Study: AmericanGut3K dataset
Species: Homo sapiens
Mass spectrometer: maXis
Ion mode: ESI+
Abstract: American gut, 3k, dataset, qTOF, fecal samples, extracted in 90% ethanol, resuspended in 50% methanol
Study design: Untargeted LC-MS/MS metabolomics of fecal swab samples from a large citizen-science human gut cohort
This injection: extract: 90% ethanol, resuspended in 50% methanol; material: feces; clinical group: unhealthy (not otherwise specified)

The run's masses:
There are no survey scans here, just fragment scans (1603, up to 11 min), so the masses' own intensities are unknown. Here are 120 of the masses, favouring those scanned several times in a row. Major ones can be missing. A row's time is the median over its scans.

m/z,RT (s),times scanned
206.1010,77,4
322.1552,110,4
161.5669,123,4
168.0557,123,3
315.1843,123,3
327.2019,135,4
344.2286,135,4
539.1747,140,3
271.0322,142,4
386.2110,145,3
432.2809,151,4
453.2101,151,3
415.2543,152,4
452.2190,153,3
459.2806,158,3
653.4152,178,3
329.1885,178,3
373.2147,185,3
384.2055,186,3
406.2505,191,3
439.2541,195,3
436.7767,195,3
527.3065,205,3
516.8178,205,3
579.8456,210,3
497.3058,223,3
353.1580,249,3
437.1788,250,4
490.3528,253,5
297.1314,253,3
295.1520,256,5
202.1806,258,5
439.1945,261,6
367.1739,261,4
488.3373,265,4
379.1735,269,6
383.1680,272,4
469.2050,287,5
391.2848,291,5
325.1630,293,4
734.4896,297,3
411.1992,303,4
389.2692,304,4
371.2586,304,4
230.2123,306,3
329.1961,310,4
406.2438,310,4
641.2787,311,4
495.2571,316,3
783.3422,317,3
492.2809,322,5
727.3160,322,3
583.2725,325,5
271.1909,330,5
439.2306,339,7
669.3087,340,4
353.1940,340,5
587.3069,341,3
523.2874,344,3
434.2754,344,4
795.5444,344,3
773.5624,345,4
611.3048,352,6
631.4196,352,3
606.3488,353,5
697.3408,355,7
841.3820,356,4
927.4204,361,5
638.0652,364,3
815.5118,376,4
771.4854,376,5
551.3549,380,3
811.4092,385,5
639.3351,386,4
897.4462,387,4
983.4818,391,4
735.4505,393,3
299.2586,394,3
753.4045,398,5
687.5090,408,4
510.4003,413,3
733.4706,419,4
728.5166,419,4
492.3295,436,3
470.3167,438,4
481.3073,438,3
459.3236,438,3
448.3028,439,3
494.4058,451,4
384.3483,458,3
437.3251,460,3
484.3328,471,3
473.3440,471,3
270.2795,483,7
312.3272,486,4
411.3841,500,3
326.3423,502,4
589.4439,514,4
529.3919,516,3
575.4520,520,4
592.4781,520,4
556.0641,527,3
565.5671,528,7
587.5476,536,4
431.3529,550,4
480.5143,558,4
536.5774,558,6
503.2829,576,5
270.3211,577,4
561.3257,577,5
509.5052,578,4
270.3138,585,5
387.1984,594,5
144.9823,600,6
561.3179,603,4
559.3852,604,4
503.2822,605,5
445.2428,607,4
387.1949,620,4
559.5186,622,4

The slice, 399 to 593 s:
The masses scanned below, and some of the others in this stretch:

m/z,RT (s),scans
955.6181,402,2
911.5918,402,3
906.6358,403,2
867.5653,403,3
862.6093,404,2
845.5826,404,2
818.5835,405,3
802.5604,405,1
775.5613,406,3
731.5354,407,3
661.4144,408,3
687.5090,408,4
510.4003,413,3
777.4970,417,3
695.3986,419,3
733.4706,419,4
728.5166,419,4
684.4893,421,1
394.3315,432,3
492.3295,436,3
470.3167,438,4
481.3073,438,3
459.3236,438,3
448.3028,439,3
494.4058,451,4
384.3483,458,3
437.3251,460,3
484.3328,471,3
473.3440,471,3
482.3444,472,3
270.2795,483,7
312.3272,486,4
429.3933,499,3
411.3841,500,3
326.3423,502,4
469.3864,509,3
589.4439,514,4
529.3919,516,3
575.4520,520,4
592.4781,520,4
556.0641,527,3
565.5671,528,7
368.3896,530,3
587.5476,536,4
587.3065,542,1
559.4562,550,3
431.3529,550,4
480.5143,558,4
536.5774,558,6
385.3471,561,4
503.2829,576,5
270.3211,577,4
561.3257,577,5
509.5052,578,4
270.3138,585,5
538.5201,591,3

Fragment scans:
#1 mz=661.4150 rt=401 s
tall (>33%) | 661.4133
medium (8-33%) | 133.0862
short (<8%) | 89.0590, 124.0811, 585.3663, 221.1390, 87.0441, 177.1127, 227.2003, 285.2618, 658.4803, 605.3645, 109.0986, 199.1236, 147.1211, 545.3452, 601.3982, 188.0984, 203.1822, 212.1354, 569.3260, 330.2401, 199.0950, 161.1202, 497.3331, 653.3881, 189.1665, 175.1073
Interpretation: Ion formula probably C34H61O12+.

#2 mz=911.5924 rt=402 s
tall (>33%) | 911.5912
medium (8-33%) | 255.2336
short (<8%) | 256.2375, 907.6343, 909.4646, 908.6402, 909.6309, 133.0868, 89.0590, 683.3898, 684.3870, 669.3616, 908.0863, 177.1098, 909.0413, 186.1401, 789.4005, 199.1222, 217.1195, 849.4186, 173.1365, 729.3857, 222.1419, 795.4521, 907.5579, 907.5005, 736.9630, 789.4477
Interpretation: Ion formula probably C44H88NaO17+.

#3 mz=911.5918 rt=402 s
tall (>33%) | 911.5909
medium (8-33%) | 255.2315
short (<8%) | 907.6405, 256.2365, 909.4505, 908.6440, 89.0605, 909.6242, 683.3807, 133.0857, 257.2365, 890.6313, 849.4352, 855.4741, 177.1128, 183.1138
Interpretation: [M+Na]+ of C44H88O17; probably CCCCCCCCCCCCCC(=O)OCCOCCOCCOCCOCCOCCOCCOCCOCCOCCOCCOCCOCCOCCOCCO or a near isomer.

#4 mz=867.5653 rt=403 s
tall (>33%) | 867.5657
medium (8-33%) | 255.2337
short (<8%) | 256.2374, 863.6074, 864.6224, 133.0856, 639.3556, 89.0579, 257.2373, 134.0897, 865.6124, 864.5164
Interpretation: Ion formula probably C42H84NaO16+. Another ion of the same compound would help confirm this.

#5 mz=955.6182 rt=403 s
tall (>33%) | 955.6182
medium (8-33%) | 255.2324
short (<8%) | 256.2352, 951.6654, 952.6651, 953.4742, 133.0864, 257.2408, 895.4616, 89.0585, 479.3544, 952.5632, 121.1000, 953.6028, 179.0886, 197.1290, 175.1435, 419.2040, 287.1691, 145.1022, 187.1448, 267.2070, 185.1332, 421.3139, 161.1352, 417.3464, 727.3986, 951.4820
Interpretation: Ion formula probably C46H92NaO18+. Another ion of the same compound would help confirm this.

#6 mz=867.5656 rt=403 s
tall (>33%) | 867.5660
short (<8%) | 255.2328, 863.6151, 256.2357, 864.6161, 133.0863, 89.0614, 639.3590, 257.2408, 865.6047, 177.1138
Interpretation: Ion formula probably C42H84NaO16+. Another ion of the same compound would help confirm this.

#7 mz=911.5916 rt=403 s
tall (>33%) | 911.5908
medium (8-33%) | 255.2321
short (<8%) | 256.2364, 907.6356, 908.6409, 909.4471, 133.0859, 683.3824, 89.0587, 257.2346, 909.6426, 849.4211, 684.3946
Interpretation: [M+Na]+ of C44H88O17; probably CCCCCCCCCCCCCC(=O)OCCOCCOCCOCCOCCOCCOCCOCCOCCOCCOCCOCCOCCOCCOCCO or a near isomer.

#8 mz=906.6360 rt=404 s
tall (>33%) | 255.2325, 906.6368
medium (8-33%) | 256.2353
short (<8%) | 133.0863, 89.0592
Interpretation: Elutes with scan 3, and together they fit one molecule, C44H88O17, as [M+Na]+ there and [M+NH4]+ here. [M+NH4]+ of C44H88O17; probably CCCCCCCCCCCCCC(=O)OCCOCCOCCOCCOCCOCCOCCOCCOCCOCCOCCOCCOCCOCCOCCO or a near isomer. Estimated probability 0.78.
Peak assignments:
906.6368 C44H92NO17+ precursor
255.2325 C16H31O2+
89.0592 C4H9O2+

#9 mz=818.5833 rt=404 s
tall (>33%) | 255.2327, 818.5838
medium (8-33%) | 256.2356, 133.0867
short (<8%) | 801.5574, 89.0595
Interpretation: [M+NH4]+ of C40H80O15; probably CCCCCCCCCCCCCC(=O)OCCOCCOCCOCCOCCOCCOCCOCCOCCOCCOCCOCCOCCO or a near isomer. Estimated probability 0.78. Class: Fatty Acyls.
Peak assignments:
818.5838 C40H84NO15+ precursor
801.5574 C40H81O15+
255.2327 C16H31O2+
89.0595 C4H9O2+

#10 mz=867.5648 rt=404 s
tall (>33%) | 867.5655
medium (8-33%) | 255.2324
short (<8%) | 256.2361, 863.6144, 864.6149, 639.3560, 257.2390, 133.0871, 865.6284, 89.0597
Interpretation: Ion formula probably C42H84NaO16+. Another ion of the same compound would help confirm this.

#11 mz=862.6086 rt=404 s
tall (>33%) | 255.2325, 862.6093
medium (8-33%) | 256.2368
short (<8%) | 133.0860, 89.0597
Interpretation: [M+NH4]+ of C42H84O16; probably CCCCCCCCCCCCCC(=O)OCCOCCOCCOCCOCCOCCOCCOCCOCCOCCOCCOCCOCCOCCO or a near isomer. Estimated probability 0.78.
Peak assignments:
862.6093 C42H88NO16+ precursor
255.2325 C16H31O2+
89.0597 C4H9O2+

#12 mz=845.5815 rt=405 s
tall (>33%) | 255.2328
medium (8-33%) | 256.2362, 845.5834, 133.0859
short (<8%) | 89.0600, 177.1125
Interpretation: Elutes with scan 11, and the two masses fit one molecule, C42H84O16, as [M+NH4]+ there and [M+H]+ here. [M+H]+ of C42H84O16; a weak lead is CCCCCCCCCCCCCC(=O)OCCOCCOCCOCCOCCOCCOCCOCCOCCOCCOCCOCCOCCOCCO or something close to it. Estimated probability 0.62.
Peak assignments:
845.5834 C42H85O16+ precursor
255.2328 C16H31O2+
89.0600 C4H9O2+

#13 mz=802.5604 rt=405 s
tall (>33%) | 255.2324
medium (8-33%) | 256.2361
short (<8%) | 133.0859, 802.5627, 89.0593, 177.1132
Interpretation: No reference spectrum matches. Formula: undetermined. By mass alone: 89.0593 C4H9O2+.

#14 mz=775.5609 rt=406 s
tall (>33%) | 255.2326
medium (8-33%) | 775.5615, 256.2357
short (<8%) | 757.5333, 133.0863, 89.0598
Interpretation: Ion formula probably C39H81O14+. The selected precursor is its M+2 isotope peak. Estimated probability 0.70.

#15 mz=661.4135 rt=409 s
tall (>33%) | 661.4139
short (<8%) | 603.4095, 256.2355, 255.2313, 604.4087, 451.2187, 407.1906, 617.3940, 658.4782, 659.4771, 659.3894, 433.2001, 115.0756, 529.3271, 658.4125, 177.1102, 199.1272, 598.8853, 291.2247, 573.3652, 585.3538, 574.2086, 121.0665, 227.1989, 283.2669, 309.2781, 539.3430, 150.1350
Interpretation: Ion formula probably C34H61O12+. A better scan would help confirm this. Estimated probability 0.67.
Peak assignments:
661.4139 C34H61O12+ precursor
603.4095 C32H59O10+
573.3652 C30H53O10+
539.3430 C26H51O11+
451.2187 C20H35O11+
407.1906 C18H31O10+
309.2781 C20H37O2+
255.2313 C16H31O2+
227.1989 C14H27O2+
115.0756 C6H11O2+
Possible structures for C34H60O12 [M+H]+ (probability):
CCCCCCCC(=O)OCCOCCOCCOCCOCCOCCOCCOCCOCCOCCOc1ccccc1 (0.10)
CCCCCCCOCCOCCOCCOCCOCCOCCOCCOCCOCCOCCOc1ccc(C=O)cc1 (0.08)
CCCCCCCOCCOCCOCCOCCOCCOCCOCCOCCOCCOCCOC(=O)c1ccccc1 (0.03)
CCCCCCCC(=O)c1ccc(OCCOCCOCCOCCOCCOCCOCCOCCOCCOCCO)cc1 (0.03)
none of these (0.76)

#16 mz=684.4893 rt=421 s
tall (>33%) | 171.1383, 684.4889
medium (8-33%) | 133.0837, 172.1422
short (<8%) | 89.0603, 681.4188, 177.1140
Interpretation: Ion formula probably C34H70NO12+. Estimated probability 0.55.
Peak assignments:
684.4889 C34H70NO12+ precursor
171.1383 C10H19O2+
89.0603 C4H9O2+

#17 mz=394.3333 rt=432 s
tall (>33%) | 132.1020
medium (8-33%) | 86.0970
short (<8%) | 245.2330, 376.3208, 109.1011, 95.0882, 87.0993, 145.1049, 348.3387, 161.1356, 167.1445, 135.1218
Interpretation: [M+H]+ of C24H43NO3. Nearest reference: FA 18:2 amide of leucine; the fit is partial. The chain is known only by its carbons and double bonds.
Peak assignments:
132.1020 C6H14NO2+
109.1011 C8H13+
86.0970 C5H12N+

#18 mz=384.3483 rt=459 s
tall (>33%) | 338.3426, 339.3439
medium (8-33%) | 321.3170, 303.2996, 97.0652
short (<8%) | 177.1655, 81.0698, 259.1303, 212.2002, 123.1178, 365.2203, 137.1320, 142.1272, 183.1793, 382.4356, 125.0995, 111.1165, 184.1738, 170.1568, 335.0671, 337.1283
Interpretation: Ion formula C23H46NO3+; adduct and structure open. Estimated probability 0.96.
Peak assignments:
338.3426 C22H44NO+
212.2002 C13H26NO+
137.1320 C10H17+
111.1165 C8H15+
97.0652 C6H9O+
81.0698 C6H9+

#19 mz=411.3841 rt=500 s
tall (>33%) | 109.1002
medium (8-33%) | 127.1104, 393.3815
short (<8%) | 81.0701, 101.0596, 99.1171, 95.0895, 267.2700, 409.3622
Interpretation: Ion formula C26H51O3+; adduct and structure open. Estimated probability 1.00. Class: Fatty Acyls.
Peak assignments:
127.1104 C8H15O+
109.1002 C8H13+
101.0596 C5H9O2+
99.1171 C7H15+
81.0701 C6H9+

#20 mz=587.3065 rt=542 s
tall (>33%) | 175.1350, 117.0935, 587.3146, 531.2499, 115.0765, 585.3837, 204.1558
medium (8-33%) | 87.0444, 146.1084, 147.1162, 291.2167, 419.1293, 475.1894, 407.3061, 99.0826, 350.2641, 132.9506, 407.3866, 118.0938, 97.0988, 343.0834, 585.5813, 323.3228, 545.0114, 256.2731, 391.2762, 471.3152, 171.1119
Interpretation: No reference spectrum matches. Formula: undetermined. By mass alone: 147.1162 C11H15+, 87.0444 C4H7O2+.

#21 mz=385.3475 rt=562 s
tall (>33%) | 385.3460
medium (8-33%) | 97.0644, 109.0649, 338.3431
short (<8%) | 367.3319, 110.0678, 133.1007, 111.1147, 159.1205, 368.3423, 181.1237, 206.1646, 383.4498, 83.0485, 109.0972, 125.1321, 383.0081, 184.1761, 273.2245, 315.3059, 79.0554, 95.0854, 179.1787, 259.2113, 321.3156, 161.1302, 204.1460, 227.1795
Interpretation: Ion formula C27H45O+; adduct and structure open. Estimated probability 0.99. Class: Steroids and steroid derivatives.
Peak assignments:
385.3460 C27H45O+ precursor
368.3423 C27H44+•
321.3156 C22H41O+
315.3059 C23H39+
227.1795 C17H23+
179.1787 C13H23+
125.1321 C9H17+
109.0649 C7H9O+
97.0644 C6H9O+
95.0854 C7H11+
83.0485 C5H7O+

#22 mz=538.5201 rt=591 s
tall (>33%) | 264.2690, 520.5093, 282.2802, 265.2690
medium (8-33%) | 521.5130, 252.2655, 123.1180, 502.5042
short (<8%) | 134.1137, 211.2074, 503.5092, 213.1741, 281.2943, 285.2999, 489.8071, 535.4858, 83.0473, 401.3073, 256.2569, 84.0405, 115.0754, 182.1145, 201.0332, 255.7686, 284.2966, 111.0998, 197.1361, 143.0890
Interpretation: Cer 18:1;O2/16:0, C34H67NO3, [M+H]+; ceramide by its class-specific fragments. Double-bond positions are not determined.
Peak assignments:
520.5093 C34H66NO2+
282.2802 C18H36NO+
264.2690 C18H34N+
115.0754 C6H11O2+

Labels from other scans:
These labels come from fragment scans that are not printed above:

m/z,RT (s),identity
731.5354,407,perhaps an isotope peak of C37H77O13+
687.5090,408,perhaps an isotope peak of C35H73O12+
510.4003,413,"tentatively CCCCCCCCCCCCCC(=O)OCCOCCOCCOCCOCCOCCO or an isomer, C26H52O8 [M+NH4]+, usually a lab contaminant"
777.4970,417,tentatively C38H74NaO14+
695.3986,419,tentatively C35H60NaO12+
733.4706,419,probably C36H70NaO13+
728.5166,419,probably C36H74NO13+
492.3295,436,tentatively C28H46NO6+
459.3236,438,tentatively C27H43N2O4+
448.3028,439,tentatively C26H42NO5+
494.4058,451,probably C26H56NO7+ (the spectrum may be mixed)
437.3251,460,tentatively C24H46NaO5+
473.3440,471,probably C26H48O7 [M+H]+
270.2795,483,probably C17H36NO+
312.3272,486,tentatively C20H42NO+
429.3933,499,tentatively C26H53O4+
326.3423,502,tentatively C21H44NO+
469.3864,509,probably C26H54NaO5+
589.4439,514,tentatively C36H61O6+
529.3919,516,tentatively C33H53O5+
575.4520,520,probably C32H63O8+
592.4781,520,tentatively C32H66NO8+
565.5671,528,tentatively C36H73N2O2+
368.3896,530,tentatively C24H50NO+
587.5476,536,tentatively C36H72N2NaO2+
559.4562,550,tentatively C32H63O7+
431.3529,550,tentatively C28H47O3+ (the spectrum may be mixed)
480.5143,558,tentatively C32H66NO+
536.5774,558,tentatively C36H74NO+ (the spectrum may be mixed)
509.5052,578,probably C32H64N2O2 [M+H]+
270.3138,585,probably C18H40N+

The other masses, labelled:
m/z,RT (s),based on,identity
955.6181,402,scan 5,tentatively C46H92NaO18+
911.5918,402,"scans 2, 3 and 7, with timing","probably [M+Na]+ of the molecule that gives 906.6358 (C44H88O17), usually a lab contaminant"
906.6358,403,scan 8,"likely CCCCCCCCCCCCCC(=O)OCCOCCOCCOCCOCCOCCOCCOCCOCCOCCOCCOCCOCCOCCOCCO or an isomer, C44H88O17 [M+NH4]+, usually a lab contaminant"
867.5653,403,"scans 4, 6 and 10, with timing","probably [M+Na]+ of the molecule that gives 862.6093 (C42H84O16), usually a lab contaminant"
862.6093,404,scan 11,"likely CCCCCCCCCCCCCC(=O)OCCOCCOCCOCCOCCOCCOCCOCCOCCOCCOCCOCCOCCOCCO or an isomer, C42H84O16 [M+NH4]+, usually a lab contaminant"
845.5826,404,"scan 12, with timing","probably [M+H]+ of the molecule that gives 862.6093 (C42H84O16), usually a lab contaminant"
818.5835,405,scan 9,"likely CCCCCCCCCCCCCC(=O)OCCOCCOCCOCCOCCOCCOCCOCCOCCOCCOCCOCCOCCO or an isomer, C40H80O15 [M+NH4]+, usually a lab contaminant"
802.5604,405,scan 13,unassigned
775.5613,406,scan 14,perhaps an isotope peak of C39H81O14+
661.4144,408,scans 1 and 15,tentatively C34H61O12+
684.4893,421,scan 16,tentatively C34H70NO12+
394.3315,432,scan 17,"tentatively FA 18:2 amide of leucine or an isomer, C24H43NO3 [M+H]+"
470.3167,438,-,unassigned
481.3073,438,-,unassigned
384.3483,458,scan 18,C23H46NO3+
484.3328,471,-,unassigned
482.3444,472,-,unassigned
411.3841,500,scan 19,C26H51O3+
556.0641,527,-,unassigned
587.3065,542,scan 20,unassigned
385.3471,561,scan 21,C27H45O+
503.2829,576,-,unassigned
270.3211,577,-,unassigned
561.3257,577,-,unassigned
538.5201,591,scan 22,"Cer 18:1;O2/16:0, C34H67NO3 [M+H]+"

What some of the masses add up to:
- At 403 s, 2 masses probably come from one molecule, likely CCCCCCCCCCCCCC(=O)OCCOCCOCCOCCOCCOCCOCCOCCOCCOCCOCCOCCOCCOCCOCCO or an isomer (C44H88O17), usually a lab contaminant: 906.6358 [M+NH4]+ and 911.5918 [M+Na]+.
- At 404 s, 3 masses probably come from one molecule, likely CCCCCCCCCCCCCC(=O)OCCOCCOCCOCCOCCOCCOCCOCCOCCOCCOCCOCCOCCOCCO or an isomer (C42H84O16), usually a lab contaminant: 862.6093 [M+NH4]+, 845.5826 [M+H]+ and 867.5653 [M+Na]+.